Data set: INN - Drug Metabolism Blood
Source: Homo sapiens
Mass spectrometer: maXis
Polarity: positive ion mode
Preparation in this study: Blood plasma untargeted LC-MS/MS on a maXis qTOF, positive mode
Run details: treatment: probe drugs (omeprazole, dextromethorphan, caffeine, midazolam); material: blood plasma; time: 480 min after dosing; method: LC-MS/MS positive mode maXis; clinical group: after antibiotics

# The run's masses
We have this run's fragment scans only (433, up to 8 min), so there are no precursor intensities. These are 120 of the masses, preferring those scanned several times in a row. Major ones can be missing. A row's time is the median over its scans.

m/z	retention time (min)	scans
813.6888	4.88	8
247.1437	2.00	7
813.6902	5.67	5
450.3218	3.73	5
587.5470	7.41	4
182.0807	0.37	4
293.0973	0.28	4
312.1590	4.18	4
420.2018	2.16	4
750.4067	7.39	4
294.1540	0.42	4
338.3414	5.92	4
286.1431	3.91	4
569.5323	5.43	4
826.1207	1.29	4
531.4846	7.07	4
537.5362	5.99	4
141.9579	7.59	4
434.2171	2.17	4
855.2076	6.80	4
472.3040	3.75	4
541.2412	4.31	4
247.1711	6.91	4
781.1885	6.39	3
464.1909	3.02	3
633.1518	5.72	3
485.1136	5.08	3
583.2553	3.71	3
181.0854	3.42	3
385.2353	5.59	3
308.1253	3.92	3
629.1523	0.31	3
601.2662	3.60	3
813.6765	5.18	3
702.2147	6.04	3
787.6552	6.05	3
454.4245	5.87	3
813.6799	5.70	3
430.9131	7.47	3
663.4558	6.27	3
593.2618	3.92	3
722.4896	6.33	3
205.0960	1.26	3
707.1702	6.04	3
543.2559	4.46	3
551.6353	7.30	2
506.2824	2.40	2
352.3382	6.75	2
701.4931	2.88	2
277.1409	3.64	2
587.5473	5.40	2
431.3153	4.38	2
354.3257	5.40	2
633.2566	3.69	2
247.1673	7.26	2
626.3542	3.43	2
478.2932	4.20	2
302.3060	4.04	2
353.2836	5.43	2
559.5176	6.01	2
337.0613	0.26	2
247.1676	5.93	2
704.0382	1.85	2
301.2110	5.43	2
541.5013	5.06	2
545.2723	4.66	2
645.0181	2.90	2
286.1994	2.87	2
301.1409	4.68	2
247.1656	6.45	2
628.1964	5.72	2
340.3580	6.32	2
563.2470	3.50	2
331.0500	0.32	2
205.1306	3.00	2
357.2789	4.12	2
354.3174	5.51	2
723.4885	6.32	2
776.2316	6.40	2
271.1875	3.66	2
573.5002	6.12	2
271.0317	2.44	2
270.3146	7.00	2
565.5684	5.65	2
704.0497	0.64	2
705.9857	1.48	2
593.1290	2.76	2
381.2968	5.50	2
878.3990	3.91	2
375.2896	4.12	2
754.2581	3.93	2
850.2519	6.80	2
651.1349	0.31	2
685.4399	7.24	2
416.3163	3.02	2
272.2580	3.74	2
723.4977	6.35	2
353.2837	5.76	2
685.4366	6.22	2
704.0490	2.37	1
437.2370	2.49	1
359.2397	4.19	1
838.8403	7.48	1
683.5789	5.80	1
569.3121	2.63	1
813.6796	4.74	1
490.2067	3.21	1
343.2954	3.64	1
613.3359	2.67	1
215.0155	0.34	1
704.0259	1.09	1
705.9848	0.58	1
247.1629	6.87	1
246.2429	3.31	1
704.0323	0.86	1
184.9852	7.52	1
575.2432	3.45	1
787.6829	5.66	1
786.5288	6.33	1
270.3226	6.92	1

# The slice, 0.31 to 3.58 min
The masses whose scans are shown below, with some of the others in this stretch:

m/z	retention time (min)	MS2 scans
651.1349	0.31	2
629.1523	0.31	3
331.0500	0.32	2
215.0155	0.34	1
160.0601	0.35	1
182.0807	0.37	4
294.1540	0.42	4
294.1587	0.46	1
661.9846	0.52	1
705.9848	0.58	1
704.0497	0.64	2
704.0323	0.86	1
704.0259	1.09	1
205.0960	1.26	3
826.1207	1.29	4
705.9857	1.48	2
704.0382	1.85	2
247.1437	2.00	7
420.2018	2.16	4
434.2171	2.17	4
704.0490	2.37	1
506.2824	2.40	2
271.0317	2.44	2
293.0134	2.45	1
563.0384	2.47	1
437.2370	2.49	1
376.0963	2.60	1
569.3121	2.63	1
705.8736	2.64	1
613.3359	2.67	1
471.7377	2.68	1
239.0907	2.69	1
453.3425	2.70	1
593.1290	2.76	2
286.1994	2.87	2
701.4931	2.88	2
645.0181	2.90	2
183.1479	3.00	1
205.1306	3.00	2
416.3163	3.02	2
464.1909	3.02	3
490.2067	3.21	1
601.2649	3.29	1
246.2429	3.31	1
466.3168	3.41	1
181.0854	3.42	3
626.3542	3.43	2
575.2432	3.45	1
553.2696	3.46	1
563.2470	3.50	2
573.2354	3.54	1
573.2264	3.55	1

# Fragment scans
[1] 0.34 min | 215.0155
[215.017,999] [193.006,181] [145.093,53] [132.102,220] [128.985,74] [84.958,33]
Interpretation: Tentative composition C6H8NaO7+. A better scan would help confirm this.

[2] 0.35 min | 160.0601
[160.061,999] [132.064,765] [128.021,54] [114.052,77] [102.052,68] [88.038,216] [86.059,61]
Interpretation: Composition C6H10NO4+; not identified further. A better scan would help confirm this. Confidence 0.94.
Candidates, with the chance of each: 2-(2-oxomorpholin-4-yl)acetic acid, O=C(O)CN1CCOC(=O)C1 as [M+H]+, p=0.09; N-(2-hydroxyethyl)iminodiacetic acid, O=C(O)CN(CCO)CC(=O)O as [M+H-H2O]+, p=0.06; none of these, p=0.85
Assigned peaks: 86.059 C4H8NO+ (C2H2O3 lost); 88.038 C3H6NO2+ (C3H4O2 lost); 132.064 C5H10NO3+ (CO lost); 160.061 C6H10NO4+ (precursor)

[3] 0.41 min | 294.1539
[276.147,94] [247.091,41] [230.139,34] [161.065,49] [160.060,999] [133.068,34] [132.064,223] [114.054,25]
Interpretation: Ion C12H24NO7+, likely [M+H]+ of C12H23NO7; structure open. Confidence 0.77. Class: Carboxylic acids and derivatives.
Assigned peaks: 132.064 C5H10NO3+; 160.060 C6H10NO4+; 276.147 C12H22NO6+ (H2O lost)

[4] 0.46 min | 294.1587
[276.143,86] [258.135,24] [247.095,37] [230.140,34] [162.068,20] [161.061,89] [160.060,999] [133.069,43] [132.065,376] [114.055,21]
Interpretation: Ion C12H24NO7+, likely [M+H]+ of C12H23NO7; structure open. Confidence 0.77. Class: Carboxylic acids and derivatives.
Assigned peaks: 132.065 C5H10NO3+; 160.060 C6H10NO4+; 276.143 C12H22NO6+ (H2O lost)

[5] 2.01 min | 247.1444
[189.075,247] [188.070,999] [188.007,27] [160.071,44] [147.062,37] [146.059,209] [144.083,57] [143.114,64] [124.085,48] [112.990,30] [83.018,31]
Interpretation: Composition C14H19N2O2+; not identified further. A better scan would help confirm this. Confidence 0.98.
Assigned peaks: 146.059 C9H8NO+; 188.070 C11H10NO2+ (C3H9N lost)

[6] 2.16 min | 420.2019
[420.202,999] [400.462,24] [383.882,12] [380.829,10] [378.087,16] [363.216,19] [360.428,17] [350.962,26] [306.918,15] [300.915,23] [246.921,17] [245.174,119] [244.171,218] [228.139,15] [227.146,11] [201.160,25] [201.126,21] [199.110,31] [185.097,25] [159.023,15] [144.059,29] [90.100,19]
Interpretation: [M+H]+ of C22H29NO7; a weak lead is O=C(O)C1OC(Oc2ccc3c(c2)C24CCCCC2C(C3)NCC4)C(O)C(O)C1O or something close to it. Confidence 0.59.
Assigned peaks: 185.097 C13H13O+; 199.110 C14H15O+; 201.126 C14H17O+; 228.139 C15H18NO+; 244.171 C16H22NO+; 245.174 C13H25O4+; 420.202 C22H30NO7+ (precursor)

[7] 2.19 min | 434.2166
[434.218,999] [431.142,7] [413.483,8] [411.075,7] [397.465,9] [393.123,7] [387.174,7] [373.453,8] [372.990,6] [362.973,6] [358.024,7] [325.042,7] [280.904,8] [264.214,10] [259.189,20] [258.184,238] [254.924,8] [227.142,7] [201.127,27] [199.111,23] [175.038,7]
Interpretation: [M+H]+ of C23H31NO7; a weak lead is dextrorphan O-glucuronide, CN1CCC23CCCCC2C1Cc1ccc(OC2OC(C(=O)O)C(O)C(O)C2O)cc13 or something close to it. Confidence 0.65. Class: Morphinans.
Assigned peaks: 199.111 C14H15O+; 201.127 C14H17O+; 258.184 C17H24NO+; 434.218 C23H32NO7+ (precursor)

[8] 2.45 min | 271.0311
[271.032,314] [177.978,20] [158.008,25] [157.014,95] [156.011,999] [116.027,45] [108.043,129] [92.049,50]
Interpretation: Neutral formula C9H10N4O2S2 ([M+H]+); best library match sulfamethizole, SMILES Cc1nnc(NS(=O)(=O)c2ccc(N)cc2)s1. (Benzene and substituted derivatives).
Assigned peaks: 92.049 C6H6N+ (piece *c1ccc(N)cc1); 108.043 C6H6NO+; 116.027 C3H6N3S+; 156.011 C6H6NO2S+ (piece *S(=O)(=O)c1ccc(N)cc1); 158.008 C6H8NS2+; 271.032 C9H11N4O2S2+ (precursor)

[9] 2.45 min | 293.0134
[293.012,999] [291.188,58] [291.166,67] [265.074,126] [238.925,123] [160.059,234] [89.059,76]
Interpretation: Appears at about the same time as scan 8, and the two masses fit one molecule, C9H10N4O2S2, as [M+H]+ there and [M+Na]+ here. So this ion is probably C9H10N4NaO2S2+.

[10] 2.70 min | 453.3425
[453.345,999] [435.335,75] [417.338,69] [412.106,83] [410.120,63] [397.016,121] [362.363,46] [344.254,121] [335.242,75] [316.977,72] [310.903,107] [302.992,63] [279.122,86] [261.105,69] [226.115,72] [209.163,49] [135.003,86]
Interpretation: Composition C24H45N4O4+; not identified further. A better scan would help confirm this.

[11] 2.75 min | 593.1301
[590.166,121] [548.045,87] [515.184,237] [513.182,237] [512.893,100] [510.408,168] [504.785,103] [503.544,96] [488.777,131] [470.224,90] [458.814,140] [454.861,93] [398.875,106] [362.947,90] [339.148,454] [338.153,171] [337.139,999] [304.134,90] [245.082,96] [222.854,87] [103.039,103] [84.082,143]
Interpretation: By mass alone: 103.039 C4H7O3+, 84.082 C5H10N+. No confident formula. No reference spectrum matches.

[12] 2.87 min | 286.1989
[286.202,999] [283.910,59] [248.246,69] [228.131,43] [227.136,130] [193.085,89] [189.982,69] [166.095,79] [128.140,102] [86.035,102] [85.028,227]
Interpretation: Composition C15H28NO4+; not identified further. A better scan would help confirm this.

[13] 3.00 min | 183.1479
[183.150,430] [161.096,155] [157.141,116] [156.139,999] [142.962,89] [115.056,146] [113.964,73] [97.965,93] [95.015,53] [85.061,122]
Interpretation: Ion C10H19N2O+, likely [M+H]+ of C10H18N2O; structure open. A better scan would help confirm this. Confidence 0.90.
Assigned peaks: 156.139 C9H18NO+ (HCN lost); 183.150 C10H19N2O+ (precursor)

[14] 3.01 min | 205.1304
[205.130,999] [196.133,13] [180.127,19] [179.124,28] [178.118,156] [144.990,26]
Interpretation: Elutes with scan 13, and the two masses fit one molecule, C10H18N2O, as [M+H]+ there and [M+Na]+ here. That would make the ion C10H18N2NaO+.

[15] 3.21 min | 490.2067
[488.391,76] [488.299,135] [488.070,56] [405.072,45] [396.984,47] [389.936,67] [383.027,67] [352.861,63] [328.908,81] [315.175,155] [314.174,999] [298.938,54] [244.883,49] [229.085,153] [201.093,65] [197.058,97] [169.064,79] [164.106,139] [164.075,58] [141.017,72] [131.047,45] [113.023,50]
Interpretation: Ion C25H32NO9+, likely [M+H]+ of C25H31NO9; structure open. Confidence 0.81. Class: Organooxygen compounds. A better scan would help confirm this.
Candidates for C25H31NO9 [M+H]+, with the chance of each: COc1cc(C=CC=CC=CC(=O)N2CCCCC2)ccc1OC1OC(C(=O)O)C(O)C(O)C1O (in silico), p=0.10; none of these, p=0.90
Assigned peaks: 113.023 C5H5O3+; 141.017 C6H5O4+; 164.106 C10H14NO+; 169.064 C12H9O+; 197.058 C13H9O2+; 201.093 C13H13O2+; 229.085 C14H13O3+; 314.174 C19H24NO3+

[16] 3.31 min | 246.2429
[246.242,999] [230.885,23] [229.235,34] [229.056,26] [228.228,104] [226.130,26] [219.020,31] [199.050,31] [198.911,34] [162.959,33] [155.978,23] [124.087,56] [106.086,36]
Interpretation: Tentative composition C14H32NO2+. A better scan would help confirm this.

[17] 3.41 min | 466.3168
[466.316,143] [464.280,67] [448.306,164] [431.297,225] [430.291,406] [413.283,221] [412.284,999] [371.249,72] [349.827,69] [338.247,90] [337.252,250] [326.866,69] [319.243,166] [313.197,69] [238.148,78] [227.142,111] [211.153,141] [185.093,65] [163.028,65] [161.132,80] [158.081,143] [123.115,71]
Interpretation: [M+H]+ of C26H43NO6; a weak lead is glycocholic acid, CC(CCC(=O)NCC(=O)O)C1CCC2C3C(O)CC4CC(O)CCC4(C)C3CC(O)C12C or something close to it. Confidence 0.54. Class: Steroids and steroid derivatives.
Candidates for C26H43NO6 [M+H]+, with the chance of each: glycocholic acid, CC(CCC(=O)NCC(=O)O)C1CCC2C3C(O)CC4CC(O)CCC4(C)C3CC(O)C12C, p=0.10; glycohyocholic acid, CC(CCC(=O)NCC(=O)O)C1CCC2C3C(O)C(O)C4CC(O)CCC4(C)C3CCC12C, p=0.09; CC(CCC(=O)NCC(=O)O)C1CCC2C3(O)CCC4CC(O)CCC4(C)C3CC(O)C12C, p=0.05; CC(CCC(=O)NCC(=O)O)C1CCC2C3CC(O)C4C(O)CCCC4(C)C3CC(O)C12C, p=0.04; CC(CCC(=O)NCC(=O)O)C1CCC2C3CC(O)C4(O)CC(O)CCC4(C)C3CCC12C, p=0.04; none of these, p=0.68
Assigned peaks: 123.115 C9H15+; 158.081 C7H12NO3+; 161.132 C12H17+; 227.142 C16H19O+; 319.243 C24H31+; 337.252 C24H33O+; 338.247 C23H32NO+; 412.284 C26H38NO3+ (3 H2O lost); 430.291 C26H40NO4+ (2 H2O lost); 448.306 C26H42NO5+ (H2O lost); 466.316 C26H44NO6+ (precursor)

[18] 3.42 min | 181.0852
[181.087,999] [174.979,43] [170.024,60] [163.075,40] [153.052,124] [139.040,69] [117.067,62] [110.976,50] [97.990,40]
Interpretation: Composition C10H13O3+; not identified further. A better scan would help confirm this.

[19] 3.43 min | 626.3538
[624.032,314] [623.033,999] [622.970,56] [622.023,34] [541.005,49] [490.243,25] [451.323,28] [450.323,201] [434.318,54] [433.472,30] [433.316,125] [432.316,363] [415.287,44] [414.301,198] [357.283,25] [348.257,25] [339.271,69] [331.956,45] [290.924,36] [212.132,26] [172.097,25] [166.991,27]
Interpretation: Ion C32H52NO11+, likely [M+H]+ of C32H51NO11; structure open. Some main peaks are unassigned, so the spectrum may be mixed.

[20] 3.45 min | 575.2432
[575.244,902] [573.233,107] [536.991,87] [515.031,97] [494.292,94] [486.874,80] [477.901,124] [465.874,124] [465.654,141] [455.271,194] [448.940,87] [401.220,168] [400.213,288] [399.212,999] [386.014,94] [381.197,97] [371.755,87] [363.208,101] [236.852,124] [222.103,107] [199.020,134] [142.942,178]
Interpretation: Tentative composition C28H40NaO11+. A better scan would help confirm this. Confidence 0.79.
Assigned peaks: 399.212 C22H32NaO5+; 401.220 C20H33O8+; 575.244 C28H40NaO11+ (precursor)

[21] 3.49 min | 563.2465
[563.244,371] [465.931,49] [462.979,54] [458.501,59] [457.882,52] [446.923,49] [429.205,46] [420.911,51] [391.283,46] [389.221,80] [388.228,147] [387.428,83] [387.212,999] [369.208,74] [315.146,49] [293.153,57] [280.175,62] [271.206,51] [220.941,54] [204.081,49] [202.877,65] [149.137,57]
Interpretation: Tentative composition C27H40NaO11+. Confidence 0.61.
Assigned peaks: 315.146 C15H23O7+; 387.212 C21H32NaO5+; 389.221 C19H33O8+; 563.244 C27H40NaO11+ (precursor)

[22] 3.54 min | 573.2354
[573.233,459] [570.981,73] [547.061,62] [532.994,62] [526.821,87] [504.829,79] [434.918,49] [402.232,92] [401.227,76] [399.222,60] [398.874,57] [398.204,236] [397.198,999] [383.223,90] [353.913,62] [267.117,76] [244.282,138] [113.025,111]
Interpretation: Tentative composition C28H38NaO11+. A better scan would help confirm this. Confidence 0.78.
Assigned peaks: 113.025 C5H5O3+; 397.198 C22H30NaO5+; 401.227 C22H34NaO5+; 573.233 C28H38NaO11+ (precursor)

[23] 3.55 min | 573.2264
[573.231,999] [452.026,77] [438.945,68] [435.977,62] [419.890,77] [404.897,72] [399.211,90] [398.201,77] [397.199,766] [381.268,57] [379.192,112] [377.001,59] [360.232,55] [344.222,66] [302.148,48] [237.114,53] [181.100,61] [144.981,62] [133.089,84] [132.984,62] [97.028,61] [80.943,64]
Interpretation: Tentative composition C28H38NaO11+. A better scan would help confirm this. Confidence 0.77.
Assigned peaks: 97.028 C5H5O2+; 237.114 C13H17O4+; 397.199 C22H30NaO5+; 399.211 C22H32NaO5+; 573.231 C28H38NaO11+ (precursor)

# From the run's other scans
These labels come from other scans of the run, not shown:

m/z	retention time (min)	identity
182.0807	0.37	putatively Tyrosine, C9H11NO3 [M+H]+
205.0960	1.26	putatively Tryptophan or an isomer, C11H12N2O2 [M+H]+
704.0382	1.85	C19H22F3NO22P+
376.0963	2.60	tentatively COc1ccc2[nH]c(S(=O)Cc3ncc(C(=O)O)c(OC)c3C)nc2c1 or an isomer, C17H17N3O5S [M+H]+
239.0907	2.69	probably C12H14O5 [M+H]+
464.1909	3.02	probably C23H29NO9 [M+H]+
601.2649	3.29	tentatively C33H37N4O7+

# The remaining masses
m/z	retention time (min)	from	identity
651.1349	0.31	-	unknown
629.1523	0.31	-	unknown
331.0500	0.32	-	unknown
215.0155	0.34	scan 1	tentatively C6H8NaO7+
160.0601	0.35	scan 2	probably C6H10NO4+
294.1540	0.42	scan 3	probably C12H23NO7 [M+H]+
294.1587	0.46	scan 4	probably C12H23NO7 [M+H]+
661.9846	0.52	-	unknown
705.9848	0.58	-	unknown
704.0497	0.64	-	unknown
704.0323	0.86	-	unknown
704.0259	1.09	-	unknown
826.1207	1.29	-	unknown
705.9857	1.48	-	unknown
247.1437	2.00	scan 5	probably C14H19N2O2+
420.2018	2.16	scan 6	tentatively O=C(O)C1OC(Oc2ccc3c(c2)C24CCCCC2C(C3)NCC4)C(O)C(O)C1O or an isomer, C22H29NO7 [M+H]+
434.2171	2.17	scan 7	tentatively dextrorphan O-glucuronide or an isomer, C23H31NO7 [M+H]+
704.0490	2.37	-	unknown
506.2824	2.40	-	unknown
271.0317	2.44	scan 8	putatively sulfamethizole, C9H10N4O2S2 [M+H]+, often an added standard
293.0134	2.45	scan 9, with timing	probably [M+Na]+ of the molecule that gives 271.0317 (putatively sulfamethizole), often an added standard
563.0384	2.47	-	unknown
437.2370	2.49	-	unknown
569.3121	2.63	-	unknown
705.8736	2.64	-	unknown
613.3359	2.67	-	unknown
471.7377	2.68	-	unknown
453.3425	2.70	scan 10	probably C24H45N4O4+
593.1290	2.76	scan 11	unknown
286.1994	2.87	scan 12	probably C15H28NO4+
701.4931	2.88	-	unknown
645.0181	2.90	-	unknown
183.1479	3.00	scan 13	probably C10H18N2O [M+H]+
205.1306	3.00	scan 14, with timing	probably [M+Na]+ of the molecule that gives 183.1479 (C10H18N2O)
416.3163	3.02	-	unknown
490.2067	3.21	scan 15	probably C25H31NO9 [M+H]+
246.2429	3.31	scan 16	tentatively C14H32NO2+
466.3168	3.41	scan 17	tentatively glycocholic acid or an isomer, C26H43NO6 [M+H]+
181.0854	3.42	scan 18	probably C10H13O3+
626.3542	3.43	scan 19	probably C32H51NO11 [M+H]+ (the spectrum may be mixed)
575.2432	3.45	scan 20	tentatively C28H40NaO11+
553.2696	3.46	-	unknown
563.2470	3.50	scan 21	tentatively C27H40NaO11+
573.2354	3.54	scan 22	tentatively C28H38NaO11+
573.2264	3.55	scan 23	tentatively C28H38NaO11+

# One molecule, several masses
- At 2.44 min, 2 masses probably come from one molecule, putatively sulfamethizole (C9H10N4O2S2), often an added standard: 271.0317 [M+H]+ and 293.0134 [M+Na]+.
- At 3.00 min, 2 masses probably come from one molecule, C10H18N2O: 183.1479 [M+H]+ and 205.1306 [M+Na]+.